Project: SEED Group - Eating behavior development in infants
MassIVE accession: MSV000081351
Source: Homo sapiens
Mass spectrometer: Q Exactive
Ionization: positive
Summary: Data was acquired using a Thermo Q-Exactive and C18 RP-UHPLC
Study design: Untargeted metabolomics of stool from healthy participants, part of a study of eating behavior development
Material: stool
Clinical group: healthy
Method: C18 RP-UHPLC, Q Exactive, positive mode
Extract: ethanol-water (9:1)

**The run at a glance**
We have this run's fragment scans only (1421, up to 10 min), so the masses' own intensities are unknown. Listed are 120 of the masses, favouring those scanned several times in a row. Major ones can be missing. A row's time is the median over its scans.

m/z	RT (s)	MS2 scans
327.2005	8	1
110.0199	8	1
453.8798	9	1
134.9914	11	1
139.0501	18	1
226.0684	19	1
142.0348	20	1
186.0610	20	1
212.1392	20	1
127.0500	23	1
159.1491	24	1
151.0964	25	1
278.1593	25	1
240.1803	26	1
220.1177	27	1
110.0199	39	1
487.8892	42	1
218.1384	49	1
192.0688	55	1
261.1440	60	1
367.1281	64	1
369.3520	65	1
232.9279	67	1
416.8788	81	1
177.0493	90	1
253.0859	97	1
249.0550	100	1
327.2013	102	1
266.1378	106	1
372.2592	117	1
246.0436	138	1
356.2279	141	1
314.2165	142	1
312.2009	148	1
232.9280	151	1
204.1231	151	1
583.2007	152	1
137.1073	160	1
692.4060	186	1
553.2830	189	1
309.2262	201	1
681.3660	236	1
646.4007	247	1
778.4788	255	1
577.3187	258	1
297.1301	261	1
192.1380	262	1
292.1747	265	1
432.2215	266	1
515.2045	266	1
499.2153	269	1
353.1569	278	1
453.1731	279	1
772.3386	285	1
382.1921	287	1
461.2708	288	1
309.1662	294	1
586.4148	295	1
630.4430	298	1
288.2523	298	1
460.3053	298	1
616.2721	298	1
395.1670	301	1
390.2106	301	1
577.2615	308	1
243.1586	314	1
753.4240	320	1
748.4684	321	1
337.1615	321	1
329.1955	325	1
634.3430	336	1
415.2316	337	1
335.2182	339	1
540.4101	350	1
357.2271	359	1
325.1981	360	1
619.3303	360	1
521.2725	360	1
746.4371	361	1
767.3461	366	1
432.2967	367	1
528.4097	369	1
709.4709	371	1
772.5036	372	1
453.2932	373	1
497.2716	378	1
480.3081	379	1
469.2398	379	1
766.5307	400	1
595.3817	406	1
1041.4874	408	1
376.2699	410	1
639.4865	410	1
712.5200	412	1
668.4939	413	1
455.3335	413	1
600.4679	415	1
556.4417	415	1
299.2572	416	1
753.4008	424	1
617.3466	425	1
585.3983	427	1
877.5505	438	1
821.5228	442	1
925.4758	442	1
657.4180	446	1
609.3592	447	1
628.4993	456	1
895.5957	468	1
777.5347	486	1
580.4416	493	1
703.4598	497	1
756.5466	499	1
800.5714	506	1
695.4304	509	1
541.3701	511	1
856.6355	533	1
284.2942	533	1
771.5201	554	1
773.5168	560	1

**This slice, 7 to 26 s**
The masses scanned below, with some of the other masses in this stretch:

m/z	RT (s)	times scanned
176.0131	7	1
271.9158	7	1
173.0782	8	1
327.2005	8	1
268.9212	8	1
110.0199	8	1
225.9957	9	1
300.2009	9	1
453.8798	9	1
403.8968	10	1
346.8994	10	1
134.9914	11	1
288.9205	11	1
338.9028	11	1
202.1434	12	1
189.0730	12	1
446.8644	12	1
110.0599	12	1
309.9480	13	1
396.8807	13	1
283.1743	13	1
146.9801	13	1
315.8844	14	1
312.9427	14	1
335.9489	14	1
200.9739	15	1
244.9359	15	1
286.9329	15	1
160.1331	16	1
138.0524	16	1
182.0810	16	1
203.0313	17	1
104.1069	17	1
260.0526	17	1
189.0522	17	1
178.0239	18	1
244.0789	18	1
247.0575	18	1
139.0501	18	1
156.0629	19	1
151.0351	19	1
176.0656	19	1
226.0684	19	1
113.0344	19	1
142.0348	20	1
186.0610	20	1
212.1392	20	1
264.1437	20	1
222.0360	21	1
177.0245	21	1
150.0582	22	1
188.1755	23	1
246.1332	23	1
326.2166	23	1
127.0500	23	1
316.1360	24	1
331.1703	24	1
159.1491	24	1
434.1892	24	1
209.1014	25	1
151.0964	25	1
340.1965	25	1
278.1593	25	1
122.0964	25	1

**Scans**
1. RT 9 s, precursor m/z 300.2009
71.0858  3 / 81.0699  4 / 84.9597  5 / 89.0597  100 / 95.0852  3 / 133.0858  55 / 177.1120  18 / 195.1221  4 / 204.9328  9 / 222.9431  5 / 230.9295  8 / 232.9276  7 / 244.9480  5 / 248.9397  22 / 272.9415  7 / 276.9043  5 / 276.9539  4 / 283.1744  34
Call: Precursor loses NH3 to 283.1744. Fragment formulas: 283.1744 C12H27O7+, 89.0597 C4H9O2+, 81.0699 C6H9+. [M+NH4]+ of C12H26O7, probably Hexaethylene glycol, OCCOCCOCCOCCOCCOCCO. Estimated probability 0.90.
Possible structures for C12H26O7 [M+NH4]+ (probability):
- 0.90 Hexaethylene glycol, OCCOCCOCCOCCOCCOCCO
- 0.10 other

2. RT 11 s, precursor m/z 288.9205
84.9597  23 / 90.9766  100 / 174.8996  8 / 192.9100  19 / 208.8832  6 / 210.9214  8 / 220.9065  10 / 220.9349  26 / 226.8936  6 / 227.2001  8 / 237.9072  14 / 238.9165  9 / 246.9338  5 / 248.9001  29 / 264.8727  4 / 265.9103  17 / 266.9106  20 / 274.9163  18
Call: Reads as inorganic or metal-containing ion. Estimated probability 0.80.

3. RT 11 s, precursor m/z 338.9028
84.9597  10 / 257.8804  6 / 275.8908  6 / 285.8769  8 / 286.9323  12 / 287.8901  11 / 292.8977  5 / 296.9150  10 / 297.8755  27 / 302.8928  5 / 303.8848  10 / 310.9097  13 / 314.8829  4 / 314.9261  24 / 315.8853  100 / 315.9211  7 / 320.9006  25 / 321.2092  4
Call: Reads as inorganic or metal-containing ion. Estimated probability 0.80.

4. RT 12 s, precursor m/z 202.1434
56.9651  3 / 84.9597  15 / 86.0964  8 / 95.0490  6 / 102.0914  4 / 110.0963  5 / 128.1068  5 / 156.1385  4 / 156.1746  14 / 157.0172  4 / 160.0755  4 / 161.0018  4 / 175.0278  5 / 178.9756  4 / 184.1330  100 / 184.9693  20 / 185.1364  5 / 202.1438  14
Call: Precursor loses H2O to 184.1330. Assigned ions: 184.1330 C10H18NO2+, 86.0964 C5H12N+. Ion formula probably C10H20NO3+. Estimated probability 0.88.

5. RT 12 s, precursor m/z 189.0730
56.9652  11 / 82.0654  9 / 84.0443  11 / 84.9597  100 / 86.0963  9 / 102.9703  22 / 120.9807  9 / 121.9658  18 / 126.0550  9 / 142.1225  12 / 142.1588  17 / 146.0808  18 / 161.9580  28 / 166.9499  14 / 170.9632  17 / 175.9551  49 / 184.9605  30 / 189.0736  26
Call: Low-mass fragments fit 84.0443 C4H6NO+, 82.0654 C5H8N+. No confident formula. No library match.

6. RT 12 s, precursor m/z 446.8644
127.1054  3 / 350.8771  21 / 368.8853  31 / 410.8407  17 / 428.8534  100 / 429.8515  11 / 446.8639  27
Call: Reads as inorganic or metal-containing ion. Estimated probability 0.80.

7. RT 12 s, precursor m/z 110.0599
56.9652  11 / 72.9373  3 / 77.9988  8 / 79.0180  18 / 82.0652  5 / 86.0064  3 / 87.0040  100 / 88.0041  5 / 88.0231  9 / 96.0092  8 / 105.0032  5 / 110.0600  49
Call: Precursor loses CH5N to 79.0180. Ion formula probably C6H8NO+. A better scan would help confirm this. Some main peaks are unassigned, so the spectrum may be mixed.

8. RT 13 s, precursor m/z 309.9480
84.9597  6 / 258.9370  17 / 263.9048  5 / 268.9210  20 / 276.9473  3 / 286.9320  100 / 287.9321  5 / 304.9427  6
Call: Reads as inorganic or metal-containing ion. Estimated probability 0.80.

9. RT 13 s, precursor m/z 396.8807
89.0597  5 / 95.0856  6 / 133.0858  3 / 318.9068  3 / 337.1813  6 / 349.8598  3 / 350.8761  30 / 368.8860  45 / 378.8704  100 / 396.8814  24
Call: Reads as inorganic or metal-containing ion. Estimated probability 0.80.

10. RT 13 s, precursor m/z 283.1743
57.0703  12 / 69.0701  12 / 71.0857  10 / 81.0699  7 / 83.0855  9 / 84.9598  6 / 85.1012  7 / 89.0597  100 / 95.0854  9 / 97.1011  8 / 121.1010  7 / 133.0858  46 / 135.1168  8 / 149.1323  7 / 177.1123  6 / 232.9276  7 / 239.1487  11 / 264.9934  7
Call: Comes out with scan 1, and together they fit one molecule, C12H26O7, as [M+NH4]+ there and [M+H]+ here. Peaks explained: 89.0597 C4H9O2+, 57.0703 C4H9+. Tentatively Hexaethylene glycol, OCCOCCOCCOCCOCCOCCO (C12H26O7, [M+H]+). Estimated probability 0.64.
Possible structures for C12H26O7 [M+H]+ (probability):
- 0.64 Hexaethylene glycol, OCCOCCOCCOCCOCCOCCO
- 0.36 other

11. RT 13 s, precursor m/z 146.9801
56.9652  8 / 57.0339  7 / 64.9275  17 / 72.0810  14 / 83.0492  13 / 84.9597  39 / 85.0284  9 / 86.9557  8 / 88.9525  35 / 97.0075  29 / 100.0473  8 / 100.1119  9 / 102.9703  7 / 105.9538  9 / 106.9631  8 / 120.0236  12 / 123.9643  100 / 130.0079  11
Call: Reads as inorganic or metal-containing ion. A better scan would help confirm this. Estimated probability 0.78.

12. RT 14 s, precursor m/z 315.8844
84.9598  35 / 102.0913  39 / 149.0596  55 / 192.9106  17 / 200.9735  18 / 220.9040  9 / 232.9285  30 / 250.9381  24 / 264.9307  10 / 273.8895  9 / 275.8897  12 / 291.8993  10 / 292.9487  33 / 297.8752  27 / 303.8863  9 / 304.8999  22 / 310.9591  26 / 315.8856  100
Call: Reads as inorganic or metal-containing ion. Estimated probability 0.80.

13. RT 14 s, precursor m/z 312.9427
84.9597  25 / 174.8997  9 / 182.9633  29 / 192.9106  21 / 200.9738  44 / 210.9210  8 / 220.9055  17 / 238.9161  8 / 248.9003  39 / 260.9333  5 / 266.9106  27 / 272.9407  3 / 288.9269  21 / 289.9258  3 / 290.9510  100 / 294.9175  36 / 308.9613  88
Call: Reads as inorganic or metal-containing ion. Estimated probability 0.80.

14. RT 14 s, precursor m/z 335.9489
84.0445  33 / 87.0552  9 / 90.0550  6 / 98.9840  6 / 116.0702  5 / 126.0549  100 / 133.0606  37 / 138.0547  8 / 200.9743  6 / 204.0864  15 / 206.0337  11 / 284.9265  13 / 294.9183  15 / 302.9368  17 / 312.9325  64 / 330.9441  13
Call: Reads as inorganic or metal-containing ion. A better scan would help confirm this. Estimated probability 0.78.

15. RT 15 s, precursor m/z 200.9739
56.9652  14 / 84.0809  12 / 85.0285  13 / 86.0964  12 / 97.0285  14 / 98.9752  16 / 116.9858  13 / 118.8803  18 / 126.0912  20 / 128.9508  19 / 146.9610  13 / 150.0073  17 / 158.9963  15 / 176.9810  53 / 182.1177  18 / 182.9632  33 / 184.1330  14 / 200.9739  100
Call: Precursor loses H2O to 182.9632. No confident formula. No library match.

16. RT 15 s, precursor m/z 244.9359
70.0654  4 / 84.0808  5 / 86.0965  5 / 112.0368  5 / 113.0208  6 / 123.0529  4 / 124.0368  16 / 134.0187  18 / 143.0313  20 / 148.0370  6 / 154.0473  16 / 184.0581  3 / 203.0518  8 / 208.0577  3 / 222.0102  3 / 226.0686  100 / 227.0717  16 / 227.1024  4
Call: No confident formula. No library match.

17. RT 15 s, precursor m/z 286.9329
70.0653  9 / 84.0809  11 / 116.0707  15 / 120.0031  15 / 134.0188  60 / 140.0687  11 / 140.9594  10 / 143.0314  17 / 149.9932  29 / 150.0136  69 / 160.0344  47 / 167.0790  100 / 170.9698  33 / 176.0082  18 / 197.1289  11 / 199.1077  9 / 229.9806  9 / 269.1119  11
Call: Low-mass fragments fit 84.0809 C5H10N+, 70.0653 C4H8N+. No confident formula. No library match.

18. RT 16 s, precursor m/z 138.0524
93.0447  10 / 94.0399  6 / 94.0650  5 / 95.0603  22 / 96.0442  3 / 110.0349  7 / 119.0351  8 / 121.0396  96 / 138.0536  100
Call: Ion formula probably C5H9NNaO2+. Possibly formed in the source.

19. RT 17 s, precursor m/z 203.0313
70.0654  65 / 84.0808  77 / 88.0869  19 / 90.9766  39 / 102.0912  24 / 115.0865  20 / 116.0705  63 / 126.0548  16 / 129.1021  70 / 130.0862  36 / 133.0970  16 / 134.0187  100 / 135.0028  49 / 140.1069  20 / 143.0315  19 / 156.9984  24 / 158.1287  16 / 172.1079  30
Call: Low-mass fragments fit 126.0548 C6H8NO2+, 70.0654 C4H8N+. Possible markers: 70.0654 (proline immonium). No confident formula. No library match.

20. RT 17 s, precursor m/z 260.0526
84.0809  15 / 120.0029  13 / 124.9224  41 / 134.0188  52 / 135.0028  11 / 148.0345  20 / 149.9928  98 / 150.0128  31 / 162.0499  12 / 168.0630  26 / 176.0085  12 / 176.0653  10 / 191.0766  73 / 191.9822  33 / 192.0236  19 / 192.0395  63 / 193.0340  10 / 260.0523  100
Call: No confident formula. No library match.

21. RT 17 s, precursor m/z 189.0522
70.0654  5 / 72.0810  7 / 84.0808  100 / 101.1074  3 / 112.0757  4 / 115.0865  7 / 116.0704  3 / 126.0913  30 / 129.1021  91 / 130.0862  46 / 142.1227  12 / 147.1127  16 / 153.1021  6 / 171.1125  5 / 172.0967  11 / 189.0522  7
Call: Low-mass fragments fit 84.0808 C5H10N+, 72.0810 C4H10N+. Possible markers: 84.0808 (lysine or pipecolate immonium). No confident formula. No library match.

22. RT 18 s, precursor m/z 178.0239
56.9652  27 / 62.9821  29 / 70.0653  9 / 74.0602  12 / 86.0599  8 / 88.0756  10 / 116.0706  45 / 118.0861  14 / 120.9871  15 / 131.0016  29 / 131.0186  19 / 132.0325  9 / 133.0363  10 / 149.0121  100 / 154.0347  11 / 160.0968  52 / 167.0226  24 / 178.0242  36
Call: No confident formula. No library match.

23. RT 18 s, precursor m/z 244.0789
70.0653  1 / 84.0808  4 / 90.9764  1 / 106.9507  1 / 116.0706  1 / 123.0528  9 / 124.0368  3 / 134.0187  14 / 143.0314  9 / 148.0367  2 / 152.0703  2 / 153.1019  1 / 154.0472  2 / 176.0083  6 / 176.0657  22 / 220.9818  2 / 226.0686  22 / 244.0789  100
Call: Precursor loses H2O to 226.0686. Assigned product ions: 226.0686 C8H13NNaO5+, 143.0314 C4H8NaO4+. Ion C8H15NNaO6+, likely [M+Na]+ of C8H15NO6; structure open. Estimated probability 0.94. Class: Organooxygen compounds.

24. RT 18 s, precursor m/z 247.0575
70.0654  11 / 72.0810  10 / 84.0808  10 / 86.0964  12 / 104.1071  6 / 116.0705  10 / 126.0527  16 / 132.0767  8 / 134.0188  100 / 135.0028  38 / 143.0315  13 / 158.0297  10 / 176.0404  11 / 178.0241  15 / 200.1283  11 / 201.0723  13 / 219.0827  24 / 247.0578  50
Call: Low-mass fragments fit 116.0705 C5H10NO2+, 86.0964 C5H12N+, 84.0808 C5H10N+, 72.0810 C4H10N+, 70.0654 C4H8N+. No confident formula. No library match.

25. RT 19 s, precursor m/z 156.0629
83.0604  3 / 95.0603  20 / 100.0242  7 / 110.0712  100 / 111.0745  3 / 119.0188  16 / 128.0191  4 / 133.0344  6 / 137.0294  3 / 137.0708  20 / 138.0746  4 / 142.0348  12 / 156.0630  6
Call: Ion formula probably C5H11NNaO3+.

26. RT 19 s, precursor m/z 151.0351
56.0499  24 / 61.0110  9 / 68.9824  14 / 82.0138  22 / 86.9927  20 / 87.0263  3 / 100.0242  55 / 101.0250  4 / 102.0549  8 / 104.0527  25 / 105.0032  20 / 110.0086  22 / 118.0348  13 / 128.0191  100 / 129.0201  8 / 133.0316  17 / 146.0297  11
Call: Probably not a sample metabolite as such: magnesium adduct ion, MgC5H7N2O2+. A better scan would help confirm this. Estimated probability 0.77.

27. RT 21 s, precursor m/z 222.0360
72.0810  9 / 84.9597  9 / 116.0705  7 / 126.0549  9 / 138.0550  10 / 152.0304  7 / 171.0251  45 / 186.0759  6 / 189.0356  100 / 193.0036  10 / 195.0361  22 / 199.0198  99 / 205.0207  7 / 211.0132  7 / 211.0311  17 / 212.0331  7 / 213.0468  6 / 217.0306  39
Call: Low-mass fragments fit 138.0550 C7H8NO2+, 126.0549 C6H8NO2+. No confident formula. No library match.

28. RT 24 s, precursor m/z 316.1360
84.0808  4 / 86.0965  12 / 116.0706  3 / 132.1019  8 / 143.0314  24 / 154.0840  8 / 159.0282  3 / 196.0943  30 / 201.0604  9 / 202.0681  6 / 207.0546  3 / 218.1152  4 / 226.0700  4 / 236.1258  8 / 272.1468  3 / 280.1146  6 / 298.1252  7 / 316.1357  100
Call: Assigned ions: 196.0943 C8H15NNaO3+, 143.0314 C4H8NaO4+, 86.0965 C5H12N+. Ion C12H23NNaO7+, likely [M+Na]+ of C12H23NO7; structure open. Estimated probability 0.97.
Possible structures for C12H23NO7 [M+Na]+ (probability):
- 0.14 CC(C)CC(NC(C=O)C(O)C(O)C(O)CO)C(=O)O
- 0.10 CCC(C)C(NC(C=O)C(O)C(O)C(O)CO)C(=O)O (in silico)
- 0.03 CC(C)CC(NC1OC(CO)C(O)C(O)C1O)C(=O)O
- 0.73 other

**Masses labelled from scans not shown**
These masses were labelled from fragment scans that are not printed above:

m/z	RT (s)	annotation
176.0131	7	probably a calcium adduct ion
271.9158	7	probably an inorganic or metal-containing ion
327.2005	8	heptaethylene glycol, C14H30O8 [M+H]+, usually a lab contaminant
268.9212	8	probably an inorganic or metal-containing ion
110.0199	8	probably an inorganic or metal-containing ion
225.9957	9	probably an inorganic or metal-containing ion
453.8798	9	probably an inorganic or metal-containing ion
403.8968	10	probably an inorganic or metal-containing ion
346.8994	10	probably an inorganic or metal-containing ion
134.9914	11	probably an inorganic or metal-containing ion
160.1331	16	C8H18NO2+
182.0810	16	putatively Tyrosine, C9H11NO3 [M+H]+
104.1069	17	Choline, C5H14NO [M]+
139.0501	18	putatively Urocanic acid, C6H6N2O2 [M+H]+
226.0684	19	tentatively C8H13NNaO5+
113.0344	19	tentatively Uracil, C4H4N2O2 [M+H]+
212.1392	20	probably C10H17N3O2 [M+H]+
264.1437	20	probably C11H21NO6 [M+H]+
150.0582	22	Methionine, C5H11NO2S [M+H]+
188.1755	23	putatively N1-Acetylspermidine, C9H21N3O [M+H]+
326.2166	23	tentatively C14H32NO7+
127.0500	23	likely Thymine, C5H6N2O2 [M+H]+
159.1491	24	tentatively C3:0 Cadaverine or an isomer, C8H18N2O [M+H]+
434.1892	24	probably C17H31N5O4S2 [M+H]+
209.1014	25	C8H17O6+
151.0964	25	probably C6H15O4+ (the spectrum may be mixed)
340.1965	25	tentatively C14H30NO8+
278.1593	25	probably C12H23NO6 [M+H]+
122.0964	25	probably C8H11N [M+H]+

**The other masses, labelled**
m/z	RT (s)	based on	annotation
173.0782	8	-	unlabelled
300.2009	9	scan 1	likely Hexaethylene glycol, C12H26O7 [M+NH4]+, usually a lab contaminant
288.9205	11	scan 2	probably an inorganic or metal-containing ion
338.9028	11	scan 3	probably an inorganic or metal-containing ion
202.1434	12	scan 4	tentatively C10H20NO3+
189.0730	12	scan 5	unlabelled
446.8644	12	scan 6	probably an inorganic or metal-containing ion
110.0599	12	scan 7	tentatively C6H8NO+ (the spectrum may be mixed)
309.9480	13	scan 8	probably an inorganic or metal-containing ion
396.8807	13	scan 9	probably an inorganic or metal-containing ion
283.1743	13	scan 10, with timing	probably [M+H]+ of the molecule that gives 300.2009 (likely Hexaethylene glycol), usually a lab contaminant
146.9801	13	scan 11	probably an inorganic or metal-containing ion
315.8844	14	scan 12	probably an inorganic or metal-containing ion
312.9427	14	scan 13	probably an inorganic or metal-containing ion
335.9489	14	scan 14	probably an inorganic or metal-containing ion
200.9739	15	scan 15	unlabelled
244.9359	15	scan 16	unlabelled
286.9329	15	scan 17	unlabelled
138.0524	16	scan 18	tentatively C5H9NNaO2+
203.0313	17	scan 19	unlabelled
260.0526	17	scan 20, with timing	probably [M+K]+ of the molecule that gives 244.0789 (C8H15NO6)
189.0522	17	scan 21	unlabelled
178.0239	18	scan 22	unlabelled
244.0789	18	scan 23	probably C8H15NO6 [M+Na]+
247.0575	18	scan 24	unlabelled
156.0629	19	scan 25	tentatively C5H11NNaO3+
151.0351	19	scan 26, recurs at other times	probably a magnesium adduct ion (perhaps background, or a peak's tail)
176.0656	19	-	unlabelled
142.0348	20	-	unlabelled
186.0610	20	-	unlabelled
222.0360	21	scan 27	unlabelled
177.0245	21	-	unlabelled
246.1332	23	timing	probably [M+H-H2O]+ of the molecule that gives 264.1437 (C11H21NO6)
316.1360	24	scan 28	probably C12H23NO7 [M+Na]+
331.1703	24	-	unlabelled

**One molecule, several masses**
- At 9 s, 2 masses probably come from one molecule, likely Hexaethylene glycol (C12H26O7), usually a lab contaminant: 300.2009 [M+NH4]+ and 283.1743 [M+H]+.
- At 18 s, 2 masses probably come from one molecule, C8H15NO6: 244.0789 [M+Na]+ and 260.0526 [M+K]+.
- At 20 s, 2 masses probably come from one molecule, C11H21NO6: 264.1437 [M+H]+ and 246.1332 [M+H-H2O]+.